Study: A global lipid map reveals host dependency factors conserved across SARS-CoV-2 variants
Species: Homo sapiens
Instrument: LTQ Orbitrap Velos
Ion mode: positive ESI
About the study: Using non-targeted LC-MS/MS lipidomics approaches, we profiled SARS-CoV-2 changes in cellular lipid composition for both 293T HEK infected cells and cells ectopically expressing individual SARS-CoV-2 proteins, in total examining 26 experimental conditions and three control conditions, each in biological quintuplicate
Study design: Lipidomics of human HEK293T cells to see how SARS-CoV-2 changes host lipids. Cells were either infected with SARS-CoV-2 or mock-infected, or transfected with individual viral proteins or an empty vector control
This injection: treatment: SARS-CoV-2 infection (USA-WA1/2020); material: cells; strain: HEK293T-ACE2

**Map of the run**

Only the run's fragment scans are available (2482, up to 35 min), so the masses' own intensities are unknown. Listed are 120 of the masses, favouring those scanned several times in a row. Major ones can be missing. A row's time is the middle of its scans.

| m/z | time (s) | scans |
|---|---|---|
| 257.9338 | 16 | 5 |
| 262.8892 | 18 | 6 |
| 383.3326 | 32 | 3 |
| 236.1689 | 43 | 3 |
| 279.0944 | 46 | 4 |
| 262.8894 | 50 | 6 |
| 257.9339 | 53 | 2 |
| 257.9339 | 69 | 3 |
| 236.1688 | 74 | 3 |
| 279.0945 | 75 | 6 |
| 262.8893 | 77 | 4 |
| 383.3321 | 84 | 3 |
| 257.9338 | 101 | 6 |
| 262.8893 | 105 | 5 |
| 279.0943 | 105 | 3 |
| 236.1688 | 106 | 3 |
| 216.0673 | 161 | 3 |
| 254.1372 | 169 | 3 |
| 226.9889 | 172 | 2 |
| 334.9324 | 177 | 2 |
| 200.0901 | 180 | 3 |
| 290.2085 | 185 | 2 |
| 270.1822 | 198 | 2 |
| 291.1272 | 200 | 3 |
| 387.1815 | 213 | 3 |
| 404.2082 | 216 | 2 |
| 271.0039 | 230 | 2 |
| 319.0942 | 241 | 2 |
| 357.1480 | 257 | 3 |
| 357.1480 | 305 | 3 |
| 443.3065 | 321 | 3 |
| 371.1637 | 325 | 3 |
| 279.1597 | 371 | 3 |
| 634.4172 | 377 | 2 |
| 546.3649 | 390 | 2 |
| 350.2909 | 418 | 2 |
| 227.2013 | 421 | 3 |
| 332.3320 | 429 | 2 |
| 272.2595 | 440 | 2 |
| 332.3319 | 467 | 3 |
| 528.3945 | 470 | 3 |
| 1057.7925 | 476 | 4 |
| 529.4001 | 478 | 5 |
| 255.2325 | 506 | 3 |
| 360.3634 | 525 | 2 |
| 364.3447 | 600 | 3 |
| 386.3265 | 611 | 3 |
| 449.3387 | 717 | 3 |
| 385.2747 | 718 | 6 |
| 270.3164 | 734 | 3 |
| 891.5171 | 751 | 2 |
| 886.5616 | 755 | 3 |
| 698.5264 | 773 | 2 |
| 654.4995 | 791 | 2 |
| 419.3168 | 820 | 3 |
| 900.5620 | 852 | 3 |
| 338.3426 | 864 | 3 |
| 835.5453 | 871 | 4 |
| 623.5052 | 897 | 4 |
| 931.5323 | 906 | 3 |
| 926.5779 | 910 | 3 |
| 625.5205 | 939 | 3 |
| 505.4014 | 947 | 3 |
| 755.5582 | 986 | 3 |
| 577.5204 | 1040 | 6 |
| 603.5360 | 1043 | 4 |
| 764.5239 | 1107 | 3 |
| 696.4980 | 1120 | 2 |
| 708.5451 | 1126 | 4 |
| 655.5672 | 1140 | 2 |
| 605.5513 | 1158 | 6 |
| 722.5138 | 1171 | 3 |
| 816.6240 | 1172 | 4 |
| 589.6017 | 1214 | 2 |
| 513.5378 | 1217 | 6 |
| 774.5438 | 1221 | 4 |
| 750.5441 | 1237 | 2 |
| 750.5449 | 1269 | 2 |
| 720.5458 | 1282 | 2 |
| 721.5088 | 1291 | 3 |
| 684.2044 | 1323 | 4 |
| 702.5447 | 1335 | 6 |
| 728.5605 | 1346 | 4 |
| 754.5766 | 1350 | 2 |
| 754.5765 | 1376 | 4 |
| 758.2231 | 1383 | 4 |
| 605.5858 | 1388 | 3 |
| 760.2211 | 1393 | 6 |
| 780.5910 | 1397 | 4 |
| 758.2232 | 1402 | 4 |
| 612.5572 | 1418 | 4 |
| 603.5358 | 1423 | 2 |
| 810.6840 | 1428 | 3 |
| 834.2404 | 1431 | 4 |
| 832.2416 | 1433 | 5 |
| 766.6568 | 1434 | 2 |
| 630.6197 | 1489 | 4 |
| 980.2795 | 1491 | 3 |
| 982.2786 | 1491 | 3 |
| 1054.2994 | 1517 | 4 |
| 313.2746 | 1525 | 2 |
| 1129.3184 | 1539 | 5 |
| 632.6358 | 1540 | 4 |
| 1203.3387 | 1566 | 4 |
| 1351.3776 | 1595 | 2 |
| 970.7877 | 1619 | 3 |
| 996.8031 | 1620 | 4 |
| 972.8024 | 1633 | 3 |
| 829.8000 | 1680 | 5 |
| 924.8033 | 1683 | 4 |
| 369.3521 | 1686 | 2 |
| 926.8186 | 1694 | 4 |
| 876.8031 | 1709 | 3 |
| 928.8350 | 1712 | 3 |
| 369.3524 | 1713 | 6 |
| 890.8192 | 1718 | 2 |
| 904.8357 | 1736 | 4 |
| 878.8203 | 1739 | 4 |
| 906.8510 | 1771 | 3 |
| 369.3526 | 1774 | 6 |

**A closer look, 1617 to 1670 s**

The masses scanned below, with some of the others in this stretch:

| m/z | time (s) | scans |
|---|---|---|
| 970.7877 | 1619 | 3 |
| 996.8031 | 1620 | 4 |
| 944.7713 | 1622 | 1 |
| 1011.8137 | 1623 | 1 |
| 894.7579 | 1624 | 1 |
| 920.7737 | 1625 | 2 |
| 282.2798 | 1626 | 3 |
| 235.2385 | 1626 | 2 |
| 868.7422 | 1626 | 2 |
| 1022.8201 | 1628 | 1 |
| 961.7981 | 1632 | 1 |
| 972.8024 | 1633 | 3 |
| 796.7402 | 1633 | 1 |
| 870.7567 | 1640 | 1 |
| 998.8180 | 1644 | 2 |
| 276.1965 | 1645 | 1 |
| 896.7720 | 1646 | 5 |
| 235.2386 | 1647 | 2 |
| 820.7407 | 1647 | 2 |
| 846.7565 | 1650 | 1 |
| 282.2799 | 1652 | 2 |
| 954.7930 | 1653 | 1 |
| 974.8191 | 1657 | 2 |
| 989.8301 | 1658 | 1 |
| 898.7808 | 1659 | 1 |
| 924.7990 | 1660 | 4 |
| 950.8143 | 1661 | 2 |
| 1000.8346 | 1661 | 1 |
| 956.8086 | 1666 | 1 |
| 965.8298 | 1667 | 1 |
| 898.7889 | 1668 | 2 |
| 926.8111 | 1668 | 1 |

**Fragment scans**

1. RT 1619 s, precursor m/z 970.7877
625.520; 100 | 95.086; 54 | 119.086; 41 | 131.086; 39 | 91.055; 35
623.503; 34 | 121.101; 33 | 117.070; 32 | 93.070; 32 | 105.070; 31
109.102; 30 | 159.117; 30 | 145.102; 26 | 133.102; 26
[M+NH4]+ of TG 60:11, C63H100O6 (rule-based lipid annotation). Sum composition; the individual chains are not resolved.
Fragment ions:
  91.055: C7H7+
  93.070: C7H9+
  95.086: C7H11+
  105.070: C8H9+
  109.102: C8H13+
  117.070: C9H9+
  119.086: C9H11+
  121.101: C9H13+
  131.086: C10H11+
  133.102: C10H13+
  145.102: C11H13+
  159.117: C12H15+
  623.503: C41H67O4+
  625.520: C41H69O4+

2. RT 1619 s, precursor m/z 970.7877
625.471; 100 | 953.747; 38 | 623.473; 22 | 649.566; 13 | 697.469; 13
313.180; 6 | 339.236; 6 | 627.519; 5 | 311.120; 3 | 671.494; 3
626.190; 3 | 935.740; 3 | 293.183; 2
Best ion formula, uncertain: C63H104NO6+. Confidence 0.80.
Fragment ions:
  313.180: C20H25O3+
  623.473: C43H61NO2+•
  625.471: C39H63NO5+•
  649.566: C40H75NO5+•

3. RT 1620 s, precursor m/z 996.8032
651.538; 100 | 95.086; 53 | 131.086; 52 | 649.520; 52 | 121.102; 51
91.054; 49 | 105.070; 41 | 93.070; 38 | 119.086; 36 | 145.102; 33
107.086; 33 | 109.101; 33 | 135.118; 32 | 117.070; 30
Best ion formula, uncertain: C65H106NO6+.
Fragment ions:
  91.054: C7H7+
  93.070: C7H9+
  95.086: C7H11+
  105.070: C8H9+
  107.086: C8H11+
  109.101: C8H13+
  117.070: C9H9+
  119.086: C9H11+
  121.102: C9H13+
  131.086: C10H11+
  135.118: C10H15+
  145.102: C11H13+
  649.520: C43H69O4+
  651.538: C43H71O4+

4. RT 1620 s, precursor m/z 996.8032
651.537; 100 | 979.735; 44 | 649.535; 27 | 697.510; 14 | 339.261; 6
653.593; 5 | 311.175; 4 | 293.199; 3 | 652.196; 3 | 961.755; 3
Best ion formula, uncertain: C65H106NO6+.
Fragment ions:
  649.535: C47H69O+
  651.537: C43H71O4+
  697.510: C46H67NO4+•

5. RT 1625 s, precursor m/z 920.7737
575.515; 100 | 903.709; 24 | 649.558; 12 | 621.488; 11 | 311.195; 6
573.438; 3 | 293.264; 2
The ion is C59H102NO6+. Confidence 1.00.
Fragment ions:
  621.488: C41H65O4+
  649.558: C44H73O3+

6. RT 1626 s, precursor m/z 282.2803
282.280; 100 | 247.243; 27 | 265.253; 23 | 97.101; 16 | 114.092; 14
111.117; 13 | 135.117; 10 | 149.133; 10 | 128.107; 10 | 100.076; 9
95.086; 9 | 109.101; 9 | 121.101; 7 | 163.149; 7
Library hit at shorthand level: FA 18:1 amide | C18H35NO | [M+H]+.
Fragment ions:
  95.086: C7H11+
  97.101: C7H13+
  100.076: C5H10NO+
  109.101: C8H13+
  111.117: C8H15+
  114.092: C6H12NO+
  121.101: C9H13+
  128.107: C7H14NO+
  135.117: C10H15+
  149.133: C11H17+
  247.243: C18H31+ loss of H2O + NH3
  265.253: C18H33O+ loss of NH3
  282.280: precursor

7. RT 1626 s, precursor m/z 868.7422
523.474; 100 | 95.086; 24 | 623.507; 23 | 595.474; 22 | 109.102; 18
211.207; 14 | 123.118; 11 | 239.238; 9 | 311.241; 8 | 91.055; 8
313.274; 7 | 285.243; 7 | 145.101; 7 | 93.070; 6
Lipid: TG 52:6 (C55H94O6, [M+NH4]+). Only the total of carbons and double bonds is known.
Fragment ions:
  91.055: C7H7+
  93.070: C7H9+
  95.086: C7H11+
  109.102: C8H13+
  123.118: C9H15+
  145.101: C11H13+
  211.207: C14H27O+
  239.238: C16H31O+
  285.243: C17H33O3+
  313.274: C19H37O3+
  523.474: C33H63O4+
  595.474: C39H63O4+
  623.507: C41H67O4+

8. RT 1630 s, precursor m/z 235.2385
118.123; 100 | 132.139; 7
Best ion formula, uncertain: C12H31N2O2+. Confidence 0.88.
Fragment ions:
  118.123: C6H16NO+
  132.139: C7H18NO+

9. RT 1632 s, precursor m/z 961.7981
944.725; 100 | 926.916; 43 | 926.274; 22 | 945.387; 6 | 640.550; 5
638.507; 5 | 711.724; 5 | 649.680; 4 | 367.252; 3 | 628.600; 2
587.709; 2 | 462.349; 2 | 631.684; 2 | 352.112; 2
Best ion formula, uncertain: C61H105N2O6+. Another ion of the same compound would help confirm this. Some main peaks are unassigned, so the spectrum may be mixed.

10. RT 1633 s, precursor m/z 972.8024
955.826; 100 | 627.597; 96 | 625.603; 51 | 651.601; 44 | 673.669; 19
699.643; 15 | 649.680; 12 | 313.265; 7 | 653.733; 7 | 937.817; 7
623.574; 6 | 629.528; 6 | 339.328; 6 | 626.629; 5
Best ion formula, uncertain: C63H106NO6+.

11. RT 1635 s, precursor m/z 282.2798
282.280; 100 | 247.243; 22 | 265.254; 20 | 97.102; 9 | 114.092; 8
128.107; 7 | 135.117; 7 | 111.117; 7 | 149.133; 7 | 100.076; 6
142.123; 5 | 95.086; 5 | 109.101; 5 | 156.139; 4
[M+H]+ of FA 18:1 amide, C18H35NO; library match, given at the level the spectrum supports. Double-bond position and branching are not determined.
Fragment ions:
  95.086: C7H11+
  97.102: C7H13+
  100.076: C5H10NO+
  109.101: C8H13+
  111.117: C8H15+
  114.092: C6H12NO+
  128.107: C7H14NO+
  135.117: C10H15+
  142.123: C8H16NO+
  149.133: C11H17+
  156.139: C9H18NO+
  247.243: C18H31+ loss of H2O + NH3
  265.254: C18H33O+ loss of NH3
  282.280: precursor

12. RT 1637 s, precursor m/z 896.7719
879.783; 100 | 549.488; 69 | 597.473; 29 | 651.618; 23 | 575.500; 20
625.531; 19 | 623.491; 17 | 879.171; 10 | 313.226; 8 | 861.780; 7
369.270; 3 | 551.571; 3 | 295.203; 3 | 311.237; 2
Best ion formula, uncertain: C57H102NO6+.

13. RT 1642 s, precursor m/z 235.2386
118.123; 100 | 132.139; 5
Best ion formula, uncertain: C12H31N2O2+. Confidence 0.84.
Fragment ions:
  118.123: C6H16NO+
  132.139: C7H18NO+

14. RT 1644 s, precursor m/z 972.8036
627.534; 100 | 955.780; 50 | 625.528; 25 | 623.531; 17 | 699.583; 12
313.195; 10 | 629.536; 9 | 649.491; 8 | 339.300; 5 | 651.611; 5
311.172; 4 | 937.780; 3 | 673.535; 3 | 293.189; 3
The ion is C63H106NO6+. This scan alone may not settle the call. Confidence 0.92.
Fragment ions:
  623.531: C41H69NO3+•
  651.611: C45H79O2+
  699.583: C44H77NO5+•
  955.780: C63H103O6+ loss of NH3

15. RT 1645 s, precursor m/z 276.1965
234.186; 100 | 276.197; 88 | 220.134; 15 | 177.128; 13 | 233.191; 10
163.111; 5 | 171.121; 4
The ion is C17H26NO2+. Confidence 0.99.
Fragment ions:
  163.111: C11H15O+
  177.128: C12H17O+ loss of C5H9NO
  220.134: C13H18NO2+ loss of C4H8
  233.191: C16H25O+ loss of HNCO
  234.186: C15H24NO+ loss of C2H2O
  276.197: precursor

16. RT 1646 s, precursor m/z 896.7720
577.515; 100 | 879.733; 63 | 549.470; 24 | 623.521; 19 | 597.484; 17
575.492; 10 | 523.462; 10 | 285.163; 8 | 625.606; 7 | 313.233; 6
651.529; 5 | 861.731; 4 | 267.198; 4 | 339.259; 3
The ion is C57H102NO6+.

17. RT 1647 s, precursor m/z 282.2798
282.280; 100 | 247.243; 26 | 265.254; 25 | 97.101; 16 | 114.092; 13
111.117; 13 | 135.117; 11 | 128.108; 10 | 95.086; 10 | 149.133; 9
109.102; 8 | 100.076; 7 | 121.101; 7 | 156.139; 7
C18H35NO, seen as [M+H]+: FA 18:1 amide. The chain is known only by its carbons and double bonds.
Fragment ions:
  95.086: C7H11+
  97.101: C7H13+
  100.076: C5H10NO+
  109.102: C8H13+
  111.117: C8H15+
  114.092: C6H12NO+
  121.101: C9H13+
  128.108: C7H14NO+
  135.117: C10H15+
  149.133: C11H17+
  156.139: C9H18NO+
  247.243: C18H31+ loss of H2O + NH3
  265.254: C18H33O+ loss of NH3
  282.280: precursor

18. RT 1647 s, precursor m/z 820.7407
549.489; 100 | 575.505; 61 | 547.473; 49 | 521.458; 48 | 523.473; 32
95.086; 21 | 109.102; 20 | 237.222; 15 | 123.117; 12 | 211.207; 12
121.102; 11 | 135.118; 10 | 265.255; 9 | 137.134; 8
triacylglycerol; TG 48:2; C51H94O6; [M+NH4]+. Only the total of carbons and double bonds is known.
Fragment ions:
  95.086: C7H11+
  109.102: C8H13+
  121.102: C9H13+
  123.117: C9H15+
  135.118: C10H15+
  137.134: C10H17+
  211.207: C14H27O+
  237.222: C16H29O+
  521.458: C33H61O4+
  523.473: C33H63O4+
  547.473: C35H63O4+
  549.489: C35H65O4+
  575.505: C37H67O4+

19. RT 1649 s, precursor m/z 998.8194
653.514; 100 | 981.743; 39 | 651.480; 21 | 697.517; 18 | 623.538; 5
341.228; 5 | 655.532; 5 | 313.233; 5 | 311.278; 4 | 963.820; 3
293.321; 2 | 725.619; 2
Best ion formula, uncertain: C65H108NO6+.
Fragment ions:
  341.228: C26H29+
  653.514: C42H69O5+
  655.532: C42H71O5+

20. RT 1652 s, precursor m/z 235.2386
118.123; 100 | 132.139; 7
The ion is C12H31N2O2+. This scan alone may not settle the call. Confidence 0.95.
Fragment ions:
  118.123: C6H16NO+
  132.139: C7H18NO+

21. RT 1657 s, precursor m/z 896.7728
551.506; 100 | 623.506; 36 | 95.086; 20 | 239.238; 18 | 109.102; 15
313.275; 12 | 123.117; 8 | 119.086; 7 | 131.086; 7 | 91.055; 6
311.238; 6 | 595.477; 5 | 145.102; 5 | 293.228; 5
triacylglycerol; TG 54:6; C57H98O6; [M+NH4]+. Only the total of carbons and double bonds is known.
Fragment ions:
  91.055: C7H7+
  95.086: C7H11+
  109.102: C8H13+
  119.086: C9H11+
  123.117: C9H15+
  131.086: C10H11+
  145.102: C11H13+
  239.238: C16H31O+
  293.228: C22H29+
  311.238: C22H31O+
  313.275: C19H37O3+
  551.506: C35H67O4+
  623.506: C41H67O4+

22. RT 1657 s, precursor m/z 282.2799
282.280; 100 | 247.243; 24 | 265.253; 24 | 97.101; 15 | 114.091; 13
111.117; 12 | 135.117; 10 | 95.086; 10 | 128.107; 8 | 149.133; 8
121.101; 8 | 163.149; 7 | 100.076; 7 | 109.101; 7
C18H35NO, seen as [M+H]+: FA 18:1 amide.
Fragment ions:
  95.086: C7H11+
  97.101: C7H13+
  100.076: C5H10NO+
  109.101: C8H13+
  111.117: C8H15+
  114.091: C6H12NO+
  121.101: C9H13+
  128.107: C7H14NO+
  135.117: C10H15+
  149.133: C11H17+
  247.243: C18H31+ loss of H2O + NH3
  265.253: C18H33O+ loss of NH3
  282.280: precursor

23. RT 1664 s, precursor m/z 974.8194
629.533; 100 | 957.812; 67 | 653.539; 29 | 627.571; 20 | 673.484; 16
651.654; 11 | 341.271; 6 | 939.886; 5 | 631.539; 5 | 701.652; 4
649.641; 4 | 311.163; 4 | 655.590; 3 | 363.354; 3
Best ion formula, uncertain: C63H108NO6+. Confidence 0.88. Class: Glycerolipids.
Fragment ions:
  341.271: C20H37O4+
  629.533: C44H69O2+
  653.539: C42H71NO4+•

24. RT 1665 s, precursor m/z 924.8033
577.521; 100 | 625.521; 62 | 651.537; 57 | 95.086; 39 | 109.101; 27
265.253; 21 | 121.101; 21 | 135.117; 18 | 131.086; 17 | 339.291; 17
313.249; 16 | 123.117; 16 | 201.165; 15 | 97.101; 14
Level 3: TG 56:6 | C59H102O6 | [M+NH4]+. Only the total of carbons and double bonds is known.
Fragment ions:
  95.086: C7H11+
  97.101: C7H13+
  109.101: C8H13+
  121.101: C9H13+
  123.117: C9H15+
  131.086: C10H11+
  135.117: C10H15+
  201.165: C15H21+
  265.253: C18H33O+
  339.291: C21H39O3+
  577.521: C37H69O4+
  625.521: C41H69O4+
  651.537: C43H71O4+

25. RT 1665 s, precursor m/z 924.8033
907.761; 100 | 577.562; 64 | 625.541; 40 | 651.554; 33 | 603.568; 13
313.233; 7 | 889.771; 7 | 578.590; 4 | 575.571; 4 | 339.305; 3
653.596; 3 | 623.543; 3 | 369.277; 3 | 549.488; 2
Best ion formula, uncertain: C59H106NO6+.

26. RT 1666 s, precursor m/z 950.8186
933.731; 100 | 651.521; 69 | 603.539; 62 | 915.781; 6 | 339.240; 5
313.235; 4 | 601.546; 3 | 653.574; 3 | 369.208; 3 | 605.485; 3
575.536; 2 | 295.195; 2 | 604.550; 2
Best ion formula, uncertain: C61H108NO6+.

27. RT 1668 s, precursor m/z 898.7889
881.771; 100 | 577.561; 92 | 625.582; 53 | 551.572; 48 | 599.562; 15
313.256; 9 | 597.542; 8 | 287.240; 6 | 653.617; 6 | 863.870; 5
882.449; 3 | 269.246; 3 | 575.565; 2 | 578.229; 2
Best ion formula, uncertain: C57H104NO6+. Confidence 0.80.
Fragment ions:
  577.561: C41H71N+•
  599.562: C37H75O5+
  625.582: C42H75NO2+•

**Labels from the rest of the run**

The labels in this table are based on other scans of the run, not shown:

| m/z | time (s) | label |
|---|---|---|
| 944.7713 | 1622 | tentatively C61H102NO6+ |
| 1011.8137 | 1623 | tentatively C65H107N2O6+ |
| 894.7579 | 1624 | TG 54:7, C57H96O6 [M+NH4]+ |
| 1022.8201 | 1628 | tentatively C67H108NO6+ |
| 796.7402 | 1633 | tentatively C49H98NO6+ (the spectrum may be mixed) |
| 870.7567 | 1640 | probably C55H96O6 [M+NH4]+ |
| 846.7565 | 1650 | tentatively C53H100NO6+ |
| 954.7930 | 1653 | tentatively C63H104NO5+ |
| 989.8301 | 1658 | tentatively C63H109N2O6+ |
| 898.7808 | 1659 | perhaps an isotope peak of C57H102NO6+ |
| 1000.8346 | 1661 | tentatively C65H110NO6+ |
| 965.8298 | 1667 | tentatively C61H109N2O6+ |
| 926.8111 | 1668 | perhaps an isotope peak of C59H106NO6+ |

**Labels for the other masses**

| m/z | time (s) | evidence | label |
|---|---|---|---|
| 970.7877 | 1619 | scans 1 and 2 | TG 60:11, C63H100O6 [M+NH4]+ |
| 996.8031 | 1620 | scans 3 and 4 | tentatively C65H106NO6+ |
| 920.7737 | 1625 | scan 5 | C59H102NO6+ |
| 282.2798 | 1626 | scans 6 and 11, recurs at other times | putatively FA 18:1 amide, C18H35NO [M+H]+, usually a lab contaminant (perhaps background, or a peak's tail) |
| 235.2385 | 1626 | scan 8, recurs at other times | tentatively C12H31N2O2+ (perhaps background, or a peak's tail) |
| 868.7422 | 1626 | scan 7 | TG 52:6, C55H94O6 [M+NH4]+ |
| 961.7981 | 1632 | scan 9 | tentatively C61H105N2O6+ (the spectrum may be mixed) |
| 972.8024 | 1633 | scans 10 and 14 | tentatively C63H106NO6+ |
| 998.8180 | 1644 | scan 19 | tentatively C65H108NO6+ |
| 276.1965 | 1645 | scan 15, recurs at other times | C17H26NO2+ (perhaps background, or a peak's tail) |
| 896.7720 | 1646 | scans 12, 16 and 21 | TG 54:6, C57H98O6 [M+NH4]+ |
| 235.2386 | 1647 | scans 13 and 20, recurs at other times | tentatively C12H31N2O2+ (perhaps background, or a peak's tail) |
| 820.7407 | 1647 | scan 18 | TG 48:2, C51H94O6 [M+NH4]+ |
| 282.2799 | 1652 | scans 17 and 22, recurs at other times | putatively FA 18:1 amide, C18H35NO [M+H]+, usually a lab contaminant (perhaps background, or a peak's tail) |
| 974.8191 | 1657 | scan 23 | tentatively C63H108NO6+ |
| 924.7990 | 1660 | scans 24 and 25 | TG 56:6, C59H102O6 [M+NH4]+ |
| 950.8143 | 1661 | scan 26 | tentatively C61H108NO6+ |
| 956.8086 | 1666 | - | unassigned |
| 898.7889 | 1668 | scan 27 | tentatively C57H104NO6+ |